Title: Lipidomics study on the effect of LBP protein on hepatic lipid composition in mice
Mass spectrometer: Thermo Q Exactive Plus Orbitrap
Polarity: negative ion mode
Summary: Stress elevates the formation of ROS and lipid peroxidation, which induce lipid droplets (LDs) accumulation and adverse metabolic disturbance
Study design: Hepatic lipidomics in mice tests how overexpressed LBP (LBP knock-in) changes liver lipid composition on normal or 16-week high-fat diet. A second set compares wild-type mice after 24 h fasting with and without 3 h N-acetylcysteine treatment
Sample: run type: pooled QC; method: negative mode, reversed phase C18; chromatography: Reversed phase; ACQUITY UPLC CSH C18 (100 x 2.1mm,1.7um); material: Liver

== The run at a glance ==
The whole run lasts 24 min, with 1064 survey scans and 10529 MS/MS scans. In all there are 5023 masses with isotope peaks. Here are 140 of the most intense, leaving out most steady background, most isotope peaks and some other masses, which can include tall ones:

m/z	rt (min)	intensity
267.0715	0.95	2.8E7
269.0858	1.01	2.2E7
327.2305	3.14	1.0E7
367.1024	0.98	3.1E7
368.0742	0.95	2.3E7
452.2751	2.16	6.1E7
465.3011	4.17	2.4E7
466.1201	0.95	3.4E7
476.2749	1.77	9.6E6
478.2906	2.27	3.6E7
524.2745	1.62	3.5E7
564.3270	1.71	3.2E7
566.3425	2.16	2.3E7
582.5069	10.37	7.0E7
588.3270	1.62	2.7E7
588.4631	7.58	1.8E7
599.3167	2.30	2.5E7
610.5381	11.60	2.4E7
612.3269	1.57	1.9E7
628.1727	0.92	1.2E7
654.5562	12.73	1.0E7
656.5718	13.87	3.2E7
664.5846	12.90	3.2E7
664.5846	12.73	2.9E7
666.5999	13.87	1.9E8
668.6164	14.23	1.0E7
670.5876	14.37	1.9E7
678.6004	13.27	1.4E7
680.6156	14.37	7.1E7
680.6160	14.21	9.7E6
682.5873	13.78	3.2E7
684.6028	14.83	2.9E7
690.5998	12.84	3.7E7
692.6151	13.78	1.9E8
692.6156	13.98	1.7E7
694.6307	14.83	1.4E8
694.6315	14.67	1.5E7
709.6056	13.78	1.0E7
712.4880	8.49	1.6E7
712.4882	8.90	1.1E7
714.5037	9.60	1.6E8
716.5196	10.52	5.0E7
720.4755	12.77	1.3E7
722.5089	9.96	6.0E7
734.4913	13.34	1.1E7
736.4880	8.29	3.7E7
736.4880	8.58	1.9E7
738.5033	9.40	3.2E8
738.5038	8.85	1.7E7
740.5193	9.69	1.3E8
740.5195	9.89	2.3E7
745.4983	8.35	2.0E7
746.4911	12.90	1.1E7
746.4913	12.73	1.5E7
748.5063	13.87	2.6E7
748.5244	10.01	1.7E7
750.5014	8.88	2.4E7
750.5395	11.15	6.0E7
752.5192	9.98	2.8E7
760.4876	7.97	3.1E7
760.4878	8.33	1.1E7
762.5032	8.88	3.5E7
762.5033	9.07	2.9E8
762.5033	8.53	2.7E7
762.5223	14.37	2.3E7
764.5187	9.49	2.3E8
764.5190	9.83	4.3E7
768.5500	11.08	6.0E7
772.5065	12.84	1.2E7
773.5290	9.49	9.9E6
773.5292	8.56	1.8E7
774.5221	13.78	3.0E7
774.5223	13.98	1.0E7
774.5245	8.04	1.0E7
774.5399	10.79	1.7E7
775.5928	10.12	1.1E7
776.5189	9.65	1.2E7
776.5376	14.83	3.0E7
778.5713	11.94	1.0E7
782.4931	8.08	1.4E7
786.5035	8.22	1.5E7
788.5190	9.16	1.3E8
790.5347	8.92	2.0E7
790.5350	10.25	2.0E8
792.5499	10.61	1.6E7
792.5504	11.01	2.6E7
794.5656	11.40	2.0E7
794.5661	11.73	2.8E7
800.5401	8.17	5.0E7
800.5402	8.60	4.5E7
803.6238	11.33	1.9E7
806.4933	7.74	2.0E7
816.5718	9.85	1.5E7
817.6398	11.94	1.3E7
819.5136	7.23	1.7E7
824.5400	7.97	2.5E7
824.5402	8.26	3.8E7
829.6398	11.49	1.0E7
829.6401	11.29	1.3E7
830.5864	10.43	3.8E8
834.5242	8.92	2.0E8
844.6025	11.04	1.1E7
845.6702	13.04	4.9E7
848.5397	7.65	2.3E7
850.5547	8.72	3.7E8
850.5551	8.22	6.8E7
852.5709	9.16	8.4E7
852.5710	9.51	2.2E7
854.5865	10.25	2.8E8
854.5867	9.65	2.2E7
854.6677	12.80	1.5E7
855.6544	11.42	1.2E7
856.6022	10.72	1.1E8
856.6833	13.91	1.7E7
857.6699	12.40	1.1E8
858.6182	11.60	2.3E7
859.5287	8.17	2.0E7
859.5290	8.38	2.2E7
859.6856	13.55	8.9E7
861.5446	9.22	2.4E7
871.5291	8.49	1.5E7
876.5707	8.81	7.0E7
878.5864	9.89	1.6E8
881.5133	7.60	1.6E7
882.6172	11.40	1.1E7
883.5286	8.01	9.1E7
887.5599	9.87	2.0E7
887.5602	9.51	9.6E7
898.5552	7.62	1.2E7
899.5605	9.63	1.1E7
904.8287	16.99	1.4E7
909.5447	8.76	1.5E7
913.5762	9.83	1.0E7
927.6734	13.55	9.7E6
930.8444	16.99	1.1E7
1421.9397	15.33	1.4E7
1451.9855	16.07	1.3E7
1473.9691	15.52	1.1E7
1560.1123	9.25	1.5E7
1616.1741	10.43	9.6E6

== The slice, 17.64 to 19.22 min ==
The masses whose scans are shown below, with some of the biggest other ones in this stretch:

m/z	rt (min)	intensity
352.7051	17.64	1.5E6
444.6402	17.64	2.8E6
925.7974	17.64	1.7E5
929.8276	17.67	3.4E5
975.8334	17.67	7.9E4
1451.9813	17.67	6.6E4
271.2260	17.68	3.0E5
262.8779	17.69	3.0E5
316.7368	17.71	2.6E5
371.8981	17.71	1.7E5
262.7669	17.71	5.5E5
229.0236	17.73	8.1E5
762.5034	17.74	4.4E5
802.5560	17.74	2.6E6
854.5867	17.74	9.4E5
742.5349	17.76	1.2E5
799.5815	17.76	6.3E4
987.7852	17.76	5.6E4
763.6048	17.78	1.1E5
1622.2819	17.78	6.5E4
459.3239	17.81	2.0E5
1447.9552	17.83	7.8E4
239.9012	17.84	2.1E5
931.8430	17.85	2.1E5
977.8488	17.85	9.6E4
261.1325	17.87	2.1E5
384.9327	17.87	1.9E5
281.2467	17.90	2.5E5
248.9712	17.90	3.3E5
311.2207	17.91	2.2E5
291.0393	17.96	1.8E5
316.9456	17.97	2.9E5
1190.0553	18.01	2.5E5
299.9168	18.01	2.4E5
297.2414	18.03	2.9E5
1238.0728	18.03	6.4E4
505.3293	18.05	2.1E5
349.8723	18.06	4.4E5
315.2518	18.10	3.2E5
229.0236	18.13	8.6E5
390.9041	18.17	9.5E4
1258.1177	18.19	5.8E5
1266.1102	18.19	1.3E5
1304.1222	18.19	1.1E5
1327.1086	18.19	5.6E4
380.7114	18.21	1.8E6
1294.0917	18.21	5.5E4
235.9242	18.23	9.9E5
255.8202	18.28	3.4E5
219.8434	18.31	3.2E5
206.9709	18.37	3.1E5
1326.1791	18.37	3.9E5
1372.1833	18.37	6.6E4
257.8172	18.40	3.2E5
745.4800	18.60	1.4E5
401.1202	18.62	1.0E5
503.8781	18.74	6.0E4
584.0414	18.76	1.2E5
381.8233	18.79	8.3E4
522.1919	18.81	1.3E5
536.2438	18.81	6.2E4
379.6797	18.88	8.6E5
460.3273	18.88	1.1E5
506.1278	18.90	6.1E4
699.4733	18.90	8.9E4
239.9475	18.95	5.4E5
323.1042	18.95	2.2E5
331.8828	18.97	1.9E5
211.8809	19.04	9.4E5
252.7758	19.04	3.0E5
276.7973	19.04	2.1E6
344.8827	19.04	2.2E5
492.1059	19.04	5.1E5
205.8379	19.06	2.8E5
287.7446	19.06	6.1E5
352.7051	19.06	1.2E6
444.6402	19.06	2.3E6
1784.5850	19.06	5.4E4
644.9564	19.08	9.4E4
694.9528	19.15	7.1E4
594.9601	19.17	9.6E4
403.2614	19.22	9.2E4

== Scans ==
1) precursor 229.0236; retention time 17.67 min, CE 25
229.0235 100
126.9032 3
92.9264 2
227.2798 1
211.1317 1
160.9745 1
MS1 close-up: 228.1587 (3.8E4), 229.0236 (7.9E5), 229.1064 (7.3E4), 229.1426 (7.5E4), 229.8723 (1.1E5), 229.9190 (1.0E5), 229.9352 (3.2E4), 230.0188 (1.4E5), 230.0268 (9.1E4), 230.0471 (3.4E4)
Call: Reads as inorganic or metal-containing ion. Confidence 0.80.

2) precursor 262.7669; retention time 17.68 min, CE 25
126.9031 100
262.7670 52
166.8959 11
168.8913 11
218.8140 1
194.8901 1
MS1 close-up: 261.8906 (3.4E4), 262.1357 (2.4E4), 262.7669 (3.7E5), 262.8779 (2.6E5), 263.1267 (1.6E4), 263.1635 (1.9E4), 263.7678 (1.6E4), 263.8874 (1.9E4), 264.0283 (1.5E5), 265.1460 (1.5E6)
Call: Reads as inorganic or metal-containing ion. Confidence 0.80.

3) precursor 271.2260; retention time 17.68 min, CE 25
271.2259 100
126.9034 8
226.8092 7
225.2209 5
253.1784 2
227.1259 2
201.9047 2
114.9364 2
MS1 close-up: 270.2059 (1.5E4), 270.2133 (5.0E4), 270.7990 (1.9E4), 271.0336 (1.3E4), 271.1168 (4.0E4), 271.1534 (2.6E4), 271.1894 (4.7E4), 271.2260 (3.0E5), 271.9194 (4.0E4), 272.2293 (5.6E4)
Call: Ion formula C16H31O3-; adduct and structure open. A better scan would help confirm this.

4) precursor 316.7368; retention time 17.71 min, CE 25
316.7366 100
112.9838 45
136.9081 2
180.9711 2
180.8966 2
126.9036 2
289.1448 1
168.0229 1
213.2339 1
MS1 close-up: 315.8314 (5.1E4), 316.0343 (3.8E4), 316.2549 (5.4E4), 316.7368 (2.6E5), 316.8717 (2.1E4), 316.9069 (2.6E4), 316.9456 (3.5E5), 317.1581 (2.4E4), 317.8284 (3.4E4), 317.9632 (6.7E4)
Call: Reads as inorganic or metal-containing ion. Confidence 0.80. The spectrum may be mixed.

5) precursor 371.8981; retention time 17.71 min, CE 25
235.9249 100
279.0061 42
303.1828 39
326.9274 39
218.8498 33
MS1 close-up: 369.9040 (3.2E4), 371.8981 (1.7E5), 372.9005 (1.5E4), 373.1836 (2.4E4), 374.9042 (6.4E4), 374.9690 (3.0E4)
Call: Reads as inorganic or metal-containing ion. Confidence 0.65.

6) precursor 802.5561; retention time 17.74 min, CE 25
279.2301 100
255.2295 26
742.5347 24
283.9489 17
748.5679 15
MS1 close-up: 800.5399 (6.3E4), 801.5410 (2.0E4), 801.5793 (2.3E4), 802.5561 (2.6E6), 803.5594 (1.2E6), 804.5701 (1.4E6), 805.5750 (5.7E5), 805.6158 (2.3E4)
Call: Level 3: PC 16:0_18:2 | C42H80NO8P | [M+HCOO]-. Double-bond positions are not determined.
Assigned peaks: 742.5347 = C41H77NO8P- | 279.2301 = C18H31O2-

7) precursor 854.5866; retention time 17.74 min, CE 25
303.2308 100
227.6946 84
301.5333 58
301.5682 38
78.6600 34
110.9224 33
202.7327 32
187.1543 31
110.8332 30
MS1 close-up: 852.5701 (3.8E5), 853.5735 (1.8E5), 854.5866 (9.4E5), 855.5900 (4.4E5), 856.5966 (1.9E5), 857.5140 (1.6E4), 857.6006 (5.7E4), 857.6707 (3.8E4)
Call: Likely the lipid PC 38:4 (C46H84NO8P, [M+HCOO]-). Much of the strong signal is not assigned to this ion.

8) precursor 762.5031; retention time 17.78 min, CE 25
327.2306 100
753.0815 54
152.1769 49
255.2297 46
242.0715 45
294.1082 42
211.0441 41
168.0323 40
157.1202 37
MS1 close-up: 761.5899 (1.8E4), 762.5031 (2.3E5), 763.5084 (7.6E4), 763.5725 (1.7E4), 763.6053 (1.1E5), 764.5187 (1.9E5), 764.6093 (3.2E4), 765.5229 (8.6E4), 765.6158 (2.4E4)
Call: Likely the lipid PE 38:6 (C43H74NO8P, [M-H]-).

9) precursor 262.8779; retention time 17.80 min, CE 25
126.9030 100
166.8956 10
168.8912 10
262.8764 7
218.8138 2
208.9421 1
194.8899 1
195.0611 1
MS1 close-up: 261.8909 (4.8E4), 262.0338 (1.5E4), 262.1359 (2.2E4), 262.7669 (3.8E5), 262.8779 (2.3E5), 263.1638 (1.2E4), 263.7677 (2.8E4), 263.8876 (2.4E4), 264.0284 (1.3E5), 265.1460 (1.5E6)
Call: Reads as inorganic or metal-containing ion. Confidence 0.80. The spectrum may be mixed.

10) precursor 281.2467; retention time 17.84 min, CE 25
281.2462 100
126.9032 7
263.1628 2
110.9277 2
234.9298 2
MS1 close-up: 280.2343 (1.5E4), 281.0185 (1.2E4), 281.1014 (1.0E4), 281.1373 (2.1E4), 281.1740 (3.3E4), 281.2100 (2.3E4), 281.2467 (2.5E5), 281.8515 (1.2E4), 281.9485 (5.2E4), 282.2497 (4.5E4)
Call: Ion formula probably C18H33O2-. A better scan would help confirm this.

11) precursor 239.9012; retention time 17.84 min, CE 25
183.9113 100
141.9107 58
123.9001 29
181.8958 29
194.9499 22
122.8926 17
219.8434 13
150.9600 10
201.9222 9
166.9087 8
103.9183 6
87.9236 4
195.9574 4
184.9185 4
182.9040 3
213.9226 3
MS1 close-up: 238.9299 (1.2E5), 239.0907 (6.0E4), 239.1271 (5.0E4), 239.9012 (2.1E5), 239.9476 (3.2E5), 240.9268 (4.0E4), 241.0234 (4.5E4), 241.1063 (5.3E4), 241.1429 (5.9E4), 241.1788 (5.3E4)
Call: Reads as inorganic or metal-containing ion. Confidence 0.80. The spectrum may be mixed.

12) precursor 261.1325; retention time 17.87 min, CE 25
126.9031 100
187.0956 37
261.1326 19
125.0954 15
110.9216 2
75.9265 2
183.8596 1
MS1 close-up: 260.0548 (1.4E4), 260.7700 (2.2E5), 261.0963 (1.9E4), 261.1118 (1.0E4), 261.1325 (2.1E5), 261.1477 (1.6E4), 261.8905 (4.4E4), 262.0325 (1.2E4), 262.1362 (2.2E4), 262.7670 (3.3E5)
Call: Ion formula probably C12H21O6-. A better scan would help confirm this. The spectrum may be mixed.

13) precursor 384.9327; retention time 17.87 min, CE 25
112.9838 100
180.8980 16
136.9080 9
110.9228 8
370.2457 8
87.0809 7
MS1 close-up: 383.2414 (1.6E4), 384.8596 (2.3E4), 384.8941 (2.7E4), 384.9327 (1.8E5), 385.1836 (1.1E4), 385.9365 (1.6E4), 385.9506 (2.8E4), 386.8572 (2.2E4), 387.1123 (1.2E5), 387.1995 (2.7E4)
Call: Reads as inorganic or metal-containing ion. Confidence 0.80.

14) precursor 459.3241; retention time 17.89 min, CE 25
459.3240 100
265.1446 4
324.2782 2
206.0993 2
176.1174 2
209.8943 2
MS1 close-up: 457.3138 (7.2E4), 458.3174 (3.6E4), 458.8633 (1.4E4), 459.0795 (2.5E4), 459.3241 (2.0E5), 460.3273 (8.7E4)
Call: Ion formula probably C32H43O2-. This ion alone may not settle the call.

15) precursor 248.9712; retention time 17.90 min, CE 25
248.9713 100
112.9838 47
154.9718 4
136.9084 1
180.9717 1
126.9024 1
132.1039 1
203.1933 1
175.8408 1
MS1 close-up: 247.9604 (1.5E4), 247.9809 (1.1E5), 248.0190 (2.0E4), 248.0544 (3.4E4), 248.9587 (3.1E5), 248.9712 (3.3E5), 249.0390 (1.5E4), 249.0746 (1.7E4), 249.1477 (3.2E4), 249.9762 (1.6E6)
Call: Reads as inorganic or metal-containing ion. Confidence 0.80. The spectrum may be mixed.

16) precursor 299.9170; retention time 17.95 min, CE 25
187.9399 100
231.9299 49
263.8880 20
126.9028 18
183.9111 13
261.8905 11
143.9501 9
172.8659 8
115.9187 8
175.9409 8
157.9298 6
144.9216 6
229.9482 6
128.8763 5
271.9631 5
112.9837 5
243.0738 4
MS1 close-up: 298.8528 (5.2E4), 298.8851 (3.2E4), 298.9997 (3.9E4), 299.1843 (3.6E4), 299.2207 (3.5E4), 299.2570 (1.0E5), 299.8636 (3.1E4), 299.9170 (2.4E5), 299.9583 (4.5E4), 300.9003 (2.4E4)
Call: Reads as inorganic or metal-containing ion. Confidence 0.80.

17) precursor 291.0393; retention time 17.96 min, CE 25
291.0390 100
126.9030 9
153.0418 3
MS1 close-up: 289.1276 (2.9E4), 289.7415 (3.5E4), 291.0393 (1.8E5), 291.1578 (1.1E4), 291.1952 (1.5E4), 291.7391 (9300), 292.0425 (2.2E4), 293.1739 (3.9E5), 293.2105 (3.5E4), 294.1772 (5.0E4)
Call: Reads as inorganic or metal-containing ion. A better scan would help confirm this. Confidence 0.78.

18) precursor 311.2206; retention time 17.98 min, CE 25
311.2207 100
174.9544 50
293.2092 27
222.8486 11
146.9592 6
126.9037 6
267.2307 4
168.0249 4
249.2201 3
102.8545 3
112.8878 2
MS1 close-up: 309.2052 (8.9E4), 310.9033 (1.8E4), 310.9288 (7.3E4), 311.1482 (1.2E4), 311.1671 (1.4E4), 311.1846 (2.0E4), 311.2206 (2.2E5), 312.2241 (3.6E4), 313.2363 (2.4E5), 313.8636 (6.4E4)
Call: Ion formula probably C18H31O4-.

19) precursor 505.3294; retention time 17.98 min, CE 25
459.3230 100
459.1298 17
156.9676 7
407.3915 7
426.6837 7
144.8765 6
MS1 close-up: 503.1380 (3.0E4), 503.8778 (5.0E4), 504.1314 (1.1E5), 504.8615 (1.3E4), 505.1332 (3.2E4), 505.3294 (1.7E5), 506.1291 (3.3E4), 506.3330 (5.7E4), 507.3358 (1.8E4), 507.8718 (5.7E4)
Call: Ion formula probably C33H45O4-. Confidence 0.72.
Assigned peaks: 459.3230 = C32H43O2-

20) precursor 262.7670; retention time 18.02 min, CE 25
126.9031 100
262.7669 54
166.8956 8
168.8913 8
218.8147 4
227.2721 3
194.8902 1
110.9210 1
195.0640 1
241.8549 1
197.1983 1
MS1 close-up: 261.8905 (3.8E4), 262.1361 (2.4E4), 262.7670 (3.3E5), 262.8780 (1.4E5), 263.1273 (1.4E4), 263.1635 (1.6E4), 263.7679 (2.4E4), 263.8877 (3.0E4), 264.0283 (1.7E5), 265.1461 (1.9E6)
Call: Reads as inorganic or metal-containing ion. Confidence 0.80.

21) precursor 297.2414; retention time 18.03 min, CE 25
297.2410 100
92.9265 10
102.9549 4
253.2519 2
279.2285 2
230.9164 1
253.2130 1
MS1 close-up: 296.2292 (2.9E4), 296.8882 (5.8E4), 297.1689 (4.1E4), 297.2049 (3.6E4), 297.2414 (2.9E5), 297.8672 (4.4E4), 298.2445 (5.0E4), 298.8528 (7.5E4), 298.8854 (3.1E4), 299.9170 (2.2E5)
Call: Reads as inorganic or metal-containing ion. Confidence 0.80.

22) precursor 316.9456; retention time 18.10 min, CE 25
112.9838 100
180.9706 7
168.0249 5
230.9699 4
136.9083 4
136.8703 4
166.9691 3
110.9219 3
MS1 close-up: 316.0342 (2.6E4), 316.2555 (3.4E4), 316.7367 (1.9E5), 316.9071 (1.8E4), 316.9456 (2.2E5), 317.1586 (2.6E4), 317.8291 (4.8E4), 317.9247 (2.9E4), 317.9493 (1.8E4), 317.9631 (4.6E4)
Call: Reads as inorganic or metal-containing ion. Confidence 0.80. The spectrum may be mixed.

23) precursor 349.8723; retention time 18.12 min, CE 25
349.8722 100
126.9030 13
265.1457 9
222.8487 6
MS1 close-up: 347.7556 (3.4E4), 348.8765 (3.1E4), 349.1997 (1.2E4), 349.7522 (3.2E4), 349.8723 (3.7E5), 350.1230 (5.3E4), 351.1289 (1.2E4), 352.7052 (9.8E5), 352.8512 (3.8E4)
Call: Reads as inorganic or metal-containing ion. Confidence 0.80.

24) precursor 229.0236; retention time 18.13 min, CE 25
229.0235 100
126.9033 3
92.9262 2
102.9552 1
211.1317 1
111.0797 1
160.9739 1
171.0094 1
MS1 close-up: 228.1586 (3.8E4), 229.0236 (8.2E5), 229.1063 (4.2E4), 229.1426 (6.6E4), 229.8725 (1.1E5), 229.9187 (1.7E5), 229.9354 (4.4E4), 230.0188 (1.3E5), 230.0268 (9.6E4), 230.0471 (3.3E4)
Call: Reads as inorganic or metal-containing ion. Confidence 0.80.

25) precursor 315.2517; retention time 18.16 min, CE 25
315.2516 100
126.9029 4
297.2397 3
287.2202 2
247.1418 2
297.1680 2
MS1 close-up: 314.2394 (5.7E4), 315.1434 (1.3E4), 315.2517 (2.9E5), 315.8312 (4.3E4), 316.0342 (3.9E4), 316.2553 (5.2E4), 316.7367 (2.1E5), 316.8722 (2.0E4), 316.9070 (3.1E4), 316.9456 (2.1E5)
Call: Ion formula probably C18H35O4-. A better scan would help confirm this.

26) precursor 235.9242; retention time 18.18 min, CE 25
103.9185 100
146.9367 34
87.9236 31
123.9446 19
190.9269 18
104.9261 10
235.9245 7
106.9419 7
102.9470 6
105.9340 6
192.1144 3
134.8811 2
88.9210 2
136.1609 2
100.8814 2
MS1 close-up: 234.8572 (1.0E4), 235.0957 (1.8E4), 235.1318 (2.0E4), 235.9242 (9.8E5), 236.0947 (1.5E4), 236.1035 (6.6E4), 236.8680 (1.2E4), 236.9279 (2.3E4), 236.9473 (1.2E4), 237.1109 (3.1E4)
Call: Reads as inorganic or metal-containing ion. Confidence 0.80.

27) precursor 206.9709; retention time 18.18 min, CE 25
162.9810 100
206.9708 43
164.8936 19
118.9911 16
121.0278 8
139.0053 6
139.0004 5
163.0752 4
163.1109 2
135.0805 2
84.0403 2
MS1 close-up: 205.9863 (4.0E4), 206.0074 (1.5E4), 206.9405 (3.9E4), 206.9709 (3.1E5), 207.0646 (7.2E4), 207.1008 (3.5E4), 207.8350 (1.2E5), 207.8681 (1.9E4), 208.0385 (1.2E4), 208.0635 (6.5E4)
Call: Reads as inorganic or metal-containing ion. Confidence 0.80.

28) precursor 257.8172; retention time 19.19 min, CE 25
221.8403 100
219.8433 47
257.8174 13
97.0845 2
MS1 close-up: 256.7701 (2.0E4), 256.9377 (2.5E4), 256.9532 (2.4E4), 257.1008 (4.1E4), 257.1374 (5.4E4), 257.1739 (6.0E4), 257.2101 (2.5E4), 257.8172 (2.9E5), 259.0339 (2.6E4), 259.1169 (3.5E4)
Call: Reads as inorganic or metal-containing ion. A better scan would help confirm this. Confidence 0.78.

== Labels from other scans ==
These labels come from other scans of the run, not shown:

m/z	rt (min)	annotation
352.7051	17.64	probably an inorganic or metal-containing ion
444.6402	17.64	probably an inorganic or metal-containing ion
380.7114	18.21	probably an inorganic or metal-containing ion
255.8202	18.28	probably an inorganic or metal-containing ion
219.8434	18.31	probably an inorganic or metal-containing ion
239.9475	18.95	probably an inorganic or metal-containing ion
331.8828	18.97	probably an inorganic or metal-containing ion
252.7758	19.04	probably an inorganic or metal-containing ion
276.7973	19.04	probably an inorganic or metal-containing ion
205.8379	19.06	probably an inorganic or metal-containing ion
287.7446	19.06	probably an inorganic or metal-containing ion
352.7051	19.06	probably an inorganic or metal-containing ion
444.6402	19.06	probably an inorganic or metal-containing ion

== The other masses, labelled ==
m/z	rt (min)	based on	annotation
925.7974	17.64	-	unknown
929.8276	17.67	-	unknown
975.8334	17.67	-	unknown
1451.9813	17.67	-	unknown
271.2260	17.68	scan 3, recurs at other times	probably C16H31O3- (perhaps background, or a peak's tail)
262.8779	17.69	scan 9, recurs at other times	probably an inorganic or metal-containing ion (perhaps background, or a peak's tail)
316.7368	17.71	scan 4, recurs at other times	probably an inorganic or metal-containing ion (perhaps background, or a peak's tail)
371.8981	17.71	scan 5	probably an inorganic or metal-containing ion
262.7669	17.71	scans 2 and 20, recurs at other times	probably an inorganic or metal-containing ion (perhaps background, or a peak's tail)
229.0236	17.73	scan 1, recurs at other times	probably an inorganic or metal-containing ion (perhaps background, or a peak's tail)
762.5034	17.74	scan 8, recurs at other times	likely PE 38:6, C43H74NO8P [M-H]- (perhaps background, or a peak's tail)
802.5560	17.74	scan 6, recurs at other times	PC 16:0_18:2, C42H80NO8P [M+HCOO]- (perhaps background, or a peak's tail)
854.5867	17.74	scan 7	likely PC 38:4, C46H84NO8P [M+HCOO]- (the spectrum may be mixed)
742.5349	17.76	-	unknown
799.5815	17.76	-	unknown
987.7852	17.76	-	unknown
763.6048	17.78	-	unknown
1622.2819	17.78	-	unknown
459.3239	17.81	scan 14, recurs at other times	tentatively C32H43O2- (perhaps background, or a peak's tail)
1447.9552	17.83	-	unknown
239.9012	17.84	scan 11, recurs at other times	probably an inorganic or metal-containing ion (perhaps background, or a peak's tail)
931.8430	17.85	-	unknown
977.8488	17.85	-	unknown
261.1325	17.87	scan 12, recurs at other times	tentatively C12H21O6- (the spectrum may be mixed) (perhaps background, or a peak's tail)
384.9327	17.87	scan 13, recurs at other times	probably an inorganic or metal-containing ion (perhaps background, or a peak's tail)
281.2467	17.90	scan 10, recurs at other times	tentatively C18H33O2- (perhaps background, or a peak's tail)
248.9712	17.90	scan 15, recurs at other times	probably an inorganic or metal-containing ion (perhaps background, or a peak's tail)
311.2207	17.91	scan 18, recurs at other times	tentatively C18H31O4- (perhaps background, or a peak's tail)
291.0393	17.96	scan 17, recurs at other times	probably an inorganic or metal-containing ion (perhaps background, or a peak's tail)
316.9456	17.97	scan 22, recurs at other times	probably an inorganic or metal-containing ion (perhaps background, or a peak's tail)
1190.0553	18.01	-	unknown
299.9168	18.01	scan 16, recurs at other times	probably an inorganic or metal-containing ion (perhaps background, or a peak's tail)
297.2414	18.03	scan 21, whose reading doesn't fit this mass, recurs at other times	unknown (perhaps background, or a peak's tail)
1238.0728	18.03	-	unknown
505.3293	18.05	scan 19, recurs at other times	tentatively C33H45O4- (perhaps background, or a peak's tail)
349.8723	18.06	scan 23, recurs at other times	probably an inorganic or metal-containing ion (perhaps background, or a peak's tail)
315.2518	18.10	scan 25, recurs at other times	tentatively C18H35O4- (perhaps background, or a peak's tail)
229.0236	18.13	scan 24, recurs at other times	probably an inorganic or metal-containing ion (perhaps background, or a peak's tail)
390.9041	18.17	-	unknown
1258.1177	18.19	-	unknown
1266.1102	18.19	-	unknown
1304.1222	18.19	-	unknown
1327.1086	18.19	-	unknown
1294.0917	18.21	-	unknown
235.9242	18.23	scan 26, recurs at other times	probably an inorganic or metal-containing ion (perhaps background, or a peak's tail)
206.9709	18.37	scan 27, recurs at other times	probably an inorganic or metal-containing ion (perhaps background, or a peak's tail)
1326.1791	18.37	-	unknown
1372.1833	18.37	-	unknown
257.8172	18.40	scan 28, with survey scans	probably an isotope peak of 255.8202
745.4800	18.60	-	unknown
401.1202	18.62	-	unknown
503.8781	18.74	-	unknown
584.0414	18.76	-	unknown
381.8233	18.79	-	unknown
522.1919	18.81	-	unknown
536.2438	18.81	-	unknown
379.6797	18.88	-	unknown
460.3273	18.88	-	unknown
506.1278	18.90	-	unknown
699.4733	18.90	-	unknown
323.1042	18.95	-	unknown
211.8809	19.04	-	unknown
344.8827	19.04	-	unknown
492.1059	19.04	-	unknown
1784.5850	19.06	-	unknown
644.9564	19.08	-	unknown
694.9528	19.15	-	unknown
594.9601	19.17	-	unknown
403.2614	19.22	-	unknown